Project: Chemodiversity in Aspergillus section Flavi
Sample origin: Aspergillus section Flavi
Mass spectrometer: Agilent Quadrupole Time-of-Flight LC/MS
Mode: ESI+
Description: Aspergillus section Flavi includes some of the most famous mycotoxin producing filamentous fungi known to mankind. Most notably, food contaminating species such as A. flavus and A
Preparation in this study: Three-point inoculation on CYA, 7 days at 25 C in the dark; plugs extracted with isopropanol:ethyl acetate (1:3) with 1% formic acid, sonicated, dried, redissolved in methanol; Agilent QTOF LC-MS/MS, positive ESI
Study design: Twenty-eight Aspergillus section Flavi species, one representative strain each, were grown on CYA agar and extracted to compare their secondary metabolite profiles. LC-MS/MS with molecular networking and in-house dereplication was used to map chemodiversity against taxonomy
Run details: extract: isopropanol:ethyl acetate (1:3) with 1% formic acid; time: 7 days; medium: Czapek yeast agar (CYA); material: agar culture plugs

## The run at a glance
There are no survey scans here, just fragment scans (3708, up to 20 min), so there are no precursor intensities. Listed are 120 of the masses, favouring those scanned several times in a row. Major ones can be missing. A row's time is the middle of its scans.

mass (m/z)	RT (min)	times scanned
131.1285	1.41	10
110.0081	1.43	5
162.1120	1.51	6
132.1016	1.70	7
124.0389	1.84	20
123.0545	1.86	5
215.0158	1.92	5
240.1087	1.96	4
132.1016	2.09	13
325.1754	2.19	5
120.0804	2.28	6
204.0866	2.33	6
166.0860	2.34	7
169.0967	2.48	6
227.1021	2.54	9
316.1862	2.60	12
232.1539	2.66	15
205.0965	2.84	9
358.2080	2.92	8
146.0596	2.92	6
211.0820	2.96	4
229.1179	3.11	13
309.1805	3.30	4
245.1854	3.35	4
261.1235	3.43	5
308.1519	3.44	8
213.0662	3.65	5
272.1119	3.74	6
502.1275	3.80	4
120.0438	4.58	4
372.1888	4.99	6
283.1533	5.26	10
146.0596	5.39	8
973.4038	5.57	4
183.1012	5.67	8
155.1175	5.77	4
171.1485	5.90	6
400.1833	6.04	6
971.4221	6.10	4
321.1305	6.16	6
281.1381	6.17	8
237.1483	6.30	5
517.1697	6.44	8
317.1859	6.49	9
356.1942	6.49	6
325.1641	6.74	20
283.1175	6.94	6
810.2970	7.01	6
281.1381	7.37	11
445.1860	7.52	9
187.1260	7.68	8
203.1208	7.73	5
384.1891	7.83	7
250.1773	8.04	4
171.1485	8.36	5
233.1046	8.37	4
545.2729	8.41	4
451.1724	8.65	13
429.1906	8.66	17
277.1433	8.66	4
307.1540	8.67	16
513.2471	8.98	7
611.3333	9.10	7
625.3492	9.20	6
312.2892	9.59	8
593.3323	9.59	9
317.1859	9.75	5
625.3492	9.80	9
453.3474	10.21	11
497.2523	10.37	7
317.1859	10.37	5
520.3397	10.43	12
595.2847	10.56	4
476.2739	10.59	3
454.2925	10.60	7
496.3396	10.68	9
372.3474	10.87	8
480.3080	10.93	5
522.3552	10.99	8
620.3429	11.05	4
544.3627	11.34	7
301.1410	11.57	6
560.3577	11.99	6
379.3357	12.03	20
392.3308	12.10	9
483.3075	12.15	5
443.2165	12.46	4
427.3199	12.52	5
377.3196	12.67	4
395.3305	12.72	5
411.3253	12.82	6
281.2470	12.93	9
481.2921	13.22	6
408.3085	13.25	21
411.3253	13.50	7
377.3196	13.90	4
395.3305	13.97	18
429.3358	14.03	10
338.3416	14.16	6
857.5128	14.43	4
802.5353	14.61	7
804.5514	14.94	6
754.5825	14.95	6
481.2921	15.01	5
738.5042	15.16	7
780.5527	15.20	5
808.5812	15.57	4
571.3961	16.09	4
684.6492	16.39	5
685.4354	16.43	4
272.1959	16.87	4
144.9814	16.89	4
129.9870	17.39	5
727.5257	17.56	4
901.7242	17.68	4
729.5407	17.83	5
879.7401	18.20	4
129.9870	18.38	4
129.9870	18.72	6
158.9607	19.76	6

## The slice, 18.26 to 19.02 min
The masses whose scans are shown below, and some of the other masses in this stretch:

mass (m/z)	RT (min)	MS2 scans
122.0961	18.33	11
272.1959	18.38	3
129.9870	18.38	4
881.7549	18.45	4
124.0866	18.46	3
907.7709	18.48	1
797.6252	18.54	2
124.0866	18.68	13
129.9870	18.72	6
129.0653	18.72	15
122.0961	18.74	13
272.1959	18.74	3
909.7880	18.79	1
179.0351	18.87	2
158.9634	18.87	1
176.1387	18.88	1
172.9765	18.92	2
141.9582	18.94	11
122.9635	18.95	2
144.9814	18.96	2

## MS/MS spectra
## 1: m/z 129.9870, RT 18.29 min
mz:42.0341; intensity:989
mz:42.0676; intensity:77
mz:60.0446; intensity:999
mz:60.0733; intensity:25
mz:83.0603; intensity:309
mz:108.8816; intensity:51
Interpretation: Not annotated.

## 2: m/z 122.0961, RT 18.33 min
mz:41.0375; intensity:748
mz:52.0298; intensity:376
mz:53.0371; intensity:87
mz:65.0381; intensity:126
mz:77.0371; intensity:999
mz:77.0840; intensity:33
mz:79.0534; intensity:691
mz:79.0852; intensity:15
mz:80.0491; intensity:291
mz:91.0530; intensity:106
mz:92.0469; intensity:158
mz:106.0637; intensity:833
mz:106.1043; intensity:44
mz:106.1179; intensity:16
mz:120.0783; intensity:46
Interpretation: Likely formula C8H11N ([M+H]+, ion C8H12N+). Likely class: Pyridines and derivatives. This scan alone may not settle the call.
Assigned peaks: m/z 80.0491 C5H6N+ (C3H6 lost); m/z 79.0534 C6H7+ (C2H5N lost); m/z 65.0381 C5H5+ (C3H7N lost); m/z 41.0375 C3H5+ (C5H7N lost)
Structure candidates for C8H11N [M+H]+, most likely first: 2,4,6-Trimethylpyridine, Cc1cc(C)nc(C)c1 0.13; 2,3,6-trimethylpyridine, Cc1ccc(C)c(C)n1 0.04; none of these 0.83

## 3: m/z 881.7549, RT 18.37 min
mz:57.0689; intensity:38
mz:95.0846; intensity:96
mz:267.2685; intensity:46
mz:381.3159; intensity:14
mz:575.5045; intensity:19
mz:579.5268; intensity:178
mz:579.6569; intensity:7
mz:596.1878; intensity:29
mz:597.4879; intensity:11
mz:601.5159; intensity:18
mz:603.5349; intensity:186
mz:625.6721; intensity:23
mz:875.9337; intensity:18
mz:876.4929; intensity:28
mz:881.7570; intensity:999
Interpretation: Ion formula probably C55H102NaO6+.
Assigned peaks: m/z 881.7570 C55H102NaO6+ (precursor); m/z 603.5349 C39H71O4+; m/z 575.5045 C37H67O4+; m/z 381.3159 C27H41O+; m/z 267.2685 C18H35O+; m/z 95.0846 C7H11+; m/z 57.0689 C4H9+

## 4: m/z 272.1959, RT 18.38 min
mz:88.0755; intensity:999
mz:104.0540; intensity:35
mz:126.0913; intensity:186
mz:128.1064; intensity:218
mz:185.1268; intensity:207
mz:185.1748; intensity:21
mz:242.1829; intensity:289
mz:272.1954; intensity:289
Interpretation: Low-mass fragments fit 126.0913 C7H12NO+, 88.0755 C4H10NO+. Tentative formulas, best first: C13H26N3O3+, score 0.35.

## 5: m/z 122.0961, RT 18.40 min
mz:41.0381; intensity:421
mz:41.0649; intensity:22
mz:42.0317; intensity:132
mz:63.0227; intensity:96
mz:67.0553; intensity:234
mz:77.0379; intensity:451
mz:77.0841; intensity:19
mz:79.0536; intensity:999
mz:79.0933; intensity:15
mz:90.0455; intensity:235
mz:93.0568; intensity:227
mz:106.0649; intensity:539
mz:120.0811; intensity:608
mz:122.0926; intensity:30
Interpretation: Likely formula C8H11N ([M+H]+, ion C8H12N+). This scan alone may not settle the call.
Assigned peaks: m/z 106.0649 C7H8N+ (CH4 lost); m/z 93.0568 C6H7N+•; m/z 90.0455 C7H6+•; m/z 79.0536 C6H7+ (C2H5N lost); m/z 77.0379 C6H5+ (C2H7N lost); m/z 63.0227 C5H3+ (C3H9N lost); m/z 41.0381 C3H5+ (C5H7N lost)
Structure candidates for C8H11N [M+H]+, most likely first: 2,4,6-Trimethylpyridine, Cc1cc(C)nc(C)c1 0.29; 2,3,6-trimethylpyridine, Cc1ccc(C)c(C)n1 0.05; 2,3,5-Trimethylpyridine, Cc1cnc(C)c(C)c1 0.04; 2,4,5-trimethylpyridine, Cc1cc(C)c(C)cn1 0.03; none of these 0.59

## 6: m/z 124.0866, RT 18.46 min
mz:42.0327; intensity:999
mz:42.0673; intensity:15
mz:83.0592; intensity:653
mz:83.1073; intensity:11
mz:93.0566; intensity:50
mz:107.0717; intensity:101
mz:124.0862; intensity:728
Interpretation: Ion formula C6H10N3+; adduct and structure open. This scan alone may not settle the call.
Assigned peaks: m/z 124.0862 C6H10N3+ (precursor); m/z 42.0327 C2H4N+ (C4H6N2 lost)

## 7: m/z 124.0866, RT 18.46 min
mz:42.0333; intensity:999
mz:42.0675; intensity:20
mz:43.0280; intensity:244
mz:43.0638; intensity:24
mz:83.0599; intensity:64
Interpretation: [M+H]+ of C6H9N3, probably 3,3'-Iminobispropanenitrile, N#CCCNCCC#N.
Assigned peaks: m/z 83.0599 C4H7N2+ (C2H3N lost); m/z 42.0333 C2H4N+ (C4H6N2 lost)
Structure candidates for C6H9N3 [M+H]+, most likely first: 3,3'-Iminobispropanenitrile, N#CCCNCCC#N 0.71; 2-amino-4,6-dimethylpyrimidine, Cc1cc(C)nc(N)n1 0.10; 2,5-dimethylpyrimidin-4-amine, Cc1ncc(C)c(N)n1 0.04; none of these 0.15

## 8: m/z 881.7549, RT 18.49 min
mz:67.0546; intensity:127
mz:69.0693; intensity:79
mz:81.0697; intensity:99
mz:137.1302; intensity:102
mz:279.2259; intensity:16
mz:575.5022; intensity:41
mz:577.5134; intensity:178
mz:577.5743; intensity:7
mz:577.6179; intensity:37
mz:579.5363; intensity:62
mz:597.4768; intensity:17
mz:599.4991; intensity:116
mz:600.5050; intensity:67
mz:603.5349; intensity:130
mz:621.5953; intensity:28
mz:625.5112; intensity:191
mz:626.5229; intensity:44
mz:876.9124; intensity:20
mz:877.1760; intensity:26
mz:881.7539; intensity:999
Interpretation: Ion formula probably C57H101O6+.
Assigned peaks: m/z 881.7539 C57H101O6+ (precursor); m/z 626.5229 C41H70O4+•; m/z 621.5953 C44H77O+; m/z 603.5349 C39H71O4+; m/z 599.4991 C39H67O4+; m/z 579.5363 C37H71O4+; m/z 575.5022 C37H67O4+; m/z 81.0697 C6H9+; m/z 69.0693 C5H9+; m/z 67.0546 C5H7+

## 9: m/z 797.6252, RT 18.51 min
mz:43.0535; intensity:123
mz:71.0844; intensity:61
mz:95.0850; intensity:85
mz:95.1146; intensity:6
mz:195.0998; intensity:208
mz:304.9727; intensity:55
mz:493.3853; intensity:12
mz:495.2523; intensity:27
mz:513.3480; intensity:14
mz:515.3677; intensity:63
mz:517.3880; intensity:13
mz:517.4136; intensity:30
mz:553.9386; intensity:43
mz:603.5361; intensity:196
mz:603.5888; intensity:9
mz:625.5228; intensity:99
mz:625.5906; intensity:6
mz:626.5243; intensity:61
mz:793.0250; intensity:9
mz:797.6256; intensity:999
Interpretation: Ion formula probably C48H86NaO7+.
Assigned peaks: m/z 797.6256 C48H86NaO7+ (precursor); m/z 603.5361 C39H71O4+; m/z 515.3677 C30H52NaO5+; m/z 195.0998 C9H16NaO3+; m/z 95.0850 C7H11+; m/z 43.0535 C3H7+

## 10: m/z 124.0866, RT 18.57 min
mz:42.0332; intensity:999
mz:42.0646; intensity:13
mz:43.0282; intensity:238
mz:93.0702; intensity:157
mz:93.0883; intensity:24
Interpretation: Likely formula C6H9N3 ([M+H]+, ion C6H10N3+).
Assigned peaks: m/z 42.0332 C2H4N+ (C4H6N2 lost)
Structure candidates for C6H9N3 [M+H]+, most likely first: benzene-1,3,5-triamine, Nc1cc(N)cc(N)c1 0.33; benzene-1,2,4-triamine, Nc1ccc(N)c(N)c1 0.07; 3,3'-Iminobispropanenitrile, N#CCCNCCC#N 0.05; 2-amino-4,6-dimethylpyrimidine, Cc1cc(C)nc(N)n1 0.05; none of these 0.50

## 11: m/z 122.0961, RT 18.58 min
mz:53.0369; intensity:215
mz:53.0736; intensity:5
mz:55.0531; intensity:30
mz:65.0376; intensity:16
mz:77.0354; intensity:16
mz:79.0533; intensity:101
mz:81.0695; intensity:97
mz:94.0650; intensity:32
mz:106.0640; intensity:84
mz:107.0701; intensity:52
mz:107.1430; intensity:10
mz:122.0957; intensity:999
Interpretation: Ion formula C8H12N+; adduct and structure open.
Assigned peaks: m/z 122.0957 C8H12N+ (precursor); m/z 106.0640 C7H8N+ (CH4 lost); m/z 94.0650 C6H8N+ (C2H4 lost); m/z 81.0695 C6H9+ (C2H3N lost); m/z 79.0533 C6H7+ (C2H5N lost); m/z 65.0376 C5H5+ (C3H7N lost)

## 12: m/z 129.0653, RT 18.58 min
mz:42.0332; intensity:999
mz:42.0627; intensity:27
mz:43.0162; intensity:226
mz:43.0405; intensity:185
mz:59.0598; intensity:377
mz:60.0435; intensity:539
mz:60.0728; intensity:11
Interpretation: Ion formula probably C5H9N2O2+.
Assigned peaks: m/z 60.0435 C2H6NO+ (C3H3NO lost); m/z 59.0598 C2H7N2+ (C3H2O2 lost); m/z 42.0332 C2H4N+ (C3H5NO2 lost)
Structure candidates, most likely first: CC(=O)NCC(N)C(=O)O as [M+H-H2O]+ 0.09; N-(2-oxoazetidin-3-yl)acetamide, CC(=O)NC1CNC1=O as [M+H]+ 0.04; none of these 0.87

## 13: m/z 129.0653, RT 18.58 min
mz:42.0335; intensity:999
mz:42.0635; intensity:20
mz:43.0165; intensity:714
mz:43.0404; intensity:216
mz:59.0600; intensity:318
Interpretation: Ion formula probably C5H9N2O2+.
Assigned peaks: m/z 59.0600 C2H7N2+ (C3H2O2 lost); m/z 42.0335 C2H4N+ (C3H5NO2 lost)
Structure candidates, most likely first: CC(=O)NCC(N)C(=O)O as [M+H-H2O]+ 0.09; N-(2-oxoazetidin-3-yl)acetamide, CC(=O)NC1CNC1=O as [M+H]+ 0.04; none of these 0.87

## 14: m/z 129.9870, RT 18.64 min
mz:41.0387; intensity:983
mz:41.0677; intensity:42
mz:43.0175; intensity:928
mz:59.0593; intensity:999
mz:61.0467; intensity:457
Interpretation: Unknown.

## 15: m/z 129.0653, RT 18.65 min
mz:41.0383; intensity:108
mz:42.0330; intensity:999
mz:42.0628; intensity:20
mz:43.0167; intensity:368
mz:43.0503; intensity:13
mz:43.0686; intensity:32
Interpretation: Ion formula probably C5H9N2O2+.
Assigned peaks: m/z 42.0330 C2H4N+ (C3H5NO2 lost); m/z 41.0383 C3H5+ (C2H4N2O2 lost)
Structure candidates, most likely first: CC(=O)NCC(N)C(=O)O as [M+H-H2O]+ 0.09; N-(2-oxoazetidin-3-yl)acetamide, CC(=O)NC1CNC1=O as [M+H]+ 0.04; none of these 0.87

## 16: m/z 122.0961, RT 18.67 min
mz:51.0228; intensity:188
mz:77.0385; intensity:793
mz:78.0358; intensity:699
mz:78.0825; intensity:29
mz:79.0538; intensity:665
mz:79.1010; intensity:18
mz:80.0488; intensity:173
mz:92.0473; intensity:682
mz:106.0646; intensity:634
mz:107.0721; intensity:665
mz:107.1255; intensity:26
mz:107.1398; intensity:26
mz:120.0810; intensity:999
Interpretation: Likely formula C8H11N ([M+H]+, ion C8H12N+). Likely class: Pyridines and derivatives.
Assigned peaks: m/z 107.0721 C7H9N+•; m/z 106.0646 C7H8N+ (CH4 lost); m/z 80.0488 C5H6N+ (C3H6 lost); m/z 79.0538 C6H7+ (C2H5N lost); m/z 77.0385 C6H5+ (C2H7N lost); m/z 51.0228 C4H3+ (C4H9N lost)
Structure candidates for C8H11N [M+H]+, most likely first: 2,4,6-Trimethylpyridine, Cc1cc(C)nc(C)c1 0.22; 2,3,6-trimethylpyridine, Cc1ccc(C)c(C)n1 0.06; 2,3,5-Trimethylpyridine, Cc1cnc(C)c(C)c1 0.05; 2,4,5-trimethylpyridine, Cc1cc(C)c(C)cn1 0.04; none of these 0.63

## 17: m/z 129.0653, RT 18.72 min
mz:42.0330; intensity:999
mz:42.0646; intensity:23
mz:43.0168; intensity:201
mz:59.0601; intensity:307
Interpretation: Ion formula probably C5H9N2O2+.
Assigned peaks: m/z 59.0601 C2H7N2+ (C3H2O2 lost); m/z 43.0168 C2H3O+ (C3H6N2O lost); m/z 42.0330 C2H4N+ (C3H5NO2 lost)
Structure candidates, most likely first: CC(=O)NCC(N)C(=O)O as [M+H-H2O]+ 0.09; N-(2-oxoazetidin-3-yl)acetamide, CC(=O)NC1CNC1=O as [M+H]+ 0.04; none of these 0.87

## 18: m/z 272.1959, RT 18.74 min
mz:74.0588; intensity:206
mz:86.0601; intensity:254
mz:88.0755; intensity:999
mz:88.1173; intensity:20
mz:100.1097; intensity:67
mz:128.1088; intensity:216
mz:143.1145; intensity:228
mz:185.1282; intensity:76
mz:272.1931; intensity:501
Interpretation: Low-mass fragments fit 88.0755 C4H10NO+, 86.0601 C4H8NO+. Tentative formulas, best first: C13H26N3O3+, score 0.17.

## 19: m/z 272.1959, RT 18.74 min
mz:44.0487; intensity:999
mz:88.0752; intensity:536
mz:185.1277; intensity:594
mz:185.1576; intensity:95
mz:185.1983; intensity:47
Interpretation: Tentative formulas, best first: C13H26N3O3+, score 0.59. The first would be C13H25N3O3 as [M+H]+. If C13H26N3O3+: fragment formulas: 185.1277 C9H17N2O2+, 88.0752 C4H10NO+, 44.0487 C2H6N+.

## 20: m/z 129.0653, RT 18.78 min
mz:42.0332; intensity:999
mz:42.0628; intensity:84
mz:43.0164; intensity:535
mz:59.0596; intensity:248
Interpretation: Ion formula probably C5H9N2O2+.
Assigned peaks: m/z 59.0596 C2H7N2+ (C3H2O2 lost); m/z 42.0332 C2H4N+ (C3H5NO2 lost)
Structure candidates, most likely first: CC(=O)NCC(N)C(=O)O as [M+H-H2O]+ 0.09; N-(2-oxoazetidin-3-yl)acetamide, CC(=O)NC1CNC1=O as [M+H]+ 0.04; none of these 0.87

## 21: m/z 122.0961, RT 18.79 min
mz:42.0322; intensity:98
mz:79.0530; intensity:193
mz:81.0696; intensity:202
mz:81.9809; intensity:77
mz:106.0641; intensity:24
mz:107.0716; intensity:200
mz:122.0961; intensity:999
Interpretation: Ion formula C8H12N+; adduct and structure open. This scan alone may not settle the call.

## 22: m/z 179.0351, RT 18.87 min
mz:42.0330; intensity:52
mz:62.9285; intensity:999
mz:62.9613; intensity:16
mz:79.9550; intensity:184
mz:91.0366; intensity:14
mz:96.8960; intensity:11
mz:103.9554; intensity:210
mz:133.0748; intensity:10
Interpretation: Likely inorganic or metal-containing ion.

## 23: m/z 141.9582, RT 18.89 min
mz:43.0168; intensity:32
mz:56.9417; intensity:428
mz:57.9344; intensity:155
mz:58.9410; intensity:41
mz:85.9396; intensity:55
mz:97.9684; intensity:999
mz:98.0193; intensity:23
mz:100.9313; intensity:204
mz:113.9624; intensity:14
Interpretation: Likely inorganic or metal-containing ion.

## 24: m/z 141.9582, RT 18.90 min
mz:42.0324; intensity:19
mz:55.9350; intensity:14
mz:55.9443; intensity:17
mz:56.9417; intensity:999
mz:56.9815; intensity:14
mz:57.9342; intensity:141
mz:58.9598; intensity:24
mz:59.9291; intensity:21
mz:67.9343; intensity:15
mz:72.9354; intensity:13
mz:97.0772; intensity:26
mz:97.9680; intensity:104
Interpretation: Likely inorganic or metal-containing ion.

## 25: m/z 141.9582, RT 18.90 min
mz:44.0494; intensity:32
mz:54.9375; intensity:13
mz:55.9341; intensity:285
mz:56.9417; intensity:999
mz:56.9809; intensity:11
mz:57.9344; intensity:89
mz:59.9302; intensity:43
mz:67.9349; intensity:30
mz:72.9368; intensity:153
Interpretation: Likely inorganic or metal-containing ion.

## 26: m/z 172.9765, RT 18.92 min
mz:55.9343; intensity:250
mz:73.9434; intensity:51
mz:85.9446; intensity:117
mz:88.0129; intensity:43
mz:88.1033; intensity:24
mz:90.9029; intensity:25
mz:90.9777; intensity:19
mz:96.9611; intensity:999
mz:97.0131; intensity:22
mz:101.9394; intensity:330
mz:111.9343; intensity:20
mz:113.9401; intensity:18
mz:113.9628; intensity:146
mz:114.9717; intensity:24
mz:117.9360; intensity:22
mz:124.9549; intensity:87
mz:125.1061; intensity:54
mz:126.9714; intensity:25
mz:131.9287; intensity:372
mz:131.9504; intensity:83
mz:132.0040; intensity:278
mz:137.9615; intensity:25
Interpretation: Likely inorganic or metal-containing ion.

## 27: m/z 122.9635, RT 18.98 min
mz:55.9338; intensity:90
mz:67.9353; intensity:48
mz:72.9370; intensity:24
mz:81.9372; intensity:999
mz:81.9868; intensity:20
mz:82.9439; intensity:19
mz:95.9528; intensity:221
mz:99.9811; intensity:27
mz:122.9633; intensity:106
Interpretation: Likely inorganic or metal-containing ion.

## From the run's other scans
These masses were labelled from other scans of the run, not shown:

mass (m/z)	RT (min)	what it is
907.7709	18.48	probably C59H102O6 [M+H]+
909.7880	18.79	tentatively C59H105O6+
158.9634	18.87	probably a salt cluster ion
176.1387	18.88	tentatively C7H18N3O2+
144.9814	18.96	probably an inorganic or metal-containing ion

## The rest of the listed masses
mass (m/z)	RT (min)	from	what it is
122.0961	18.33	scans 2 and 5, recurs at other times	probably C8H11N [M+H]+ (perhaps background, or a peak's tail)
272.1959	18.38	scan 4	unassigned
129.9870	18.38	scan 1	unassigned
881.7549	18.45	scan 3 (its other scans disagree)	tentatively C55H102NaO6+
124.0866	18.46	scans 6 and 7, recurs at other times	likely 3,3'-Iminobispropanenitrile, C6H9N3 [M+H]+ (perhaps background, or a peak's tail)
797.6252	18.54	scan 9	tentatively C48H86NaO7+
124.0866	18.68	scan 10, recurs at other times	probably C6H9N3 [M+H]+ (perhaps background, or a peak's tail)
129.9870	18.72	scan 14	unassigned
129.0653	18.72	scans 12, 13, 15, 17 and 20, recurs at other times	tentatively C5H9N2O2+ (perhaps background, or a peak's tail)
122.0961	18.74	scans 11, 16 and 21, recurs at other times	probably C8H11N [M+H]+ (perhaps background, or a peak's tail)
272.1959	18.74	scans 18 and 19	unassigned
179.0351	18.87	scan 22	probably an inorganic or metal-containing ion
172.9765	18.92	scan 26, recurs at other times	probably an inorganic or metal-containing ion (perhaps background, or a peak's tail)
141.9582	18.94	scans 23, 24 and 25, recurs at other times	probably an inorganic or metal-containing ion (perhaps background, or a peak's tail)
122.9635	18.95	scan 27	probably an inorganic or metal-containing ion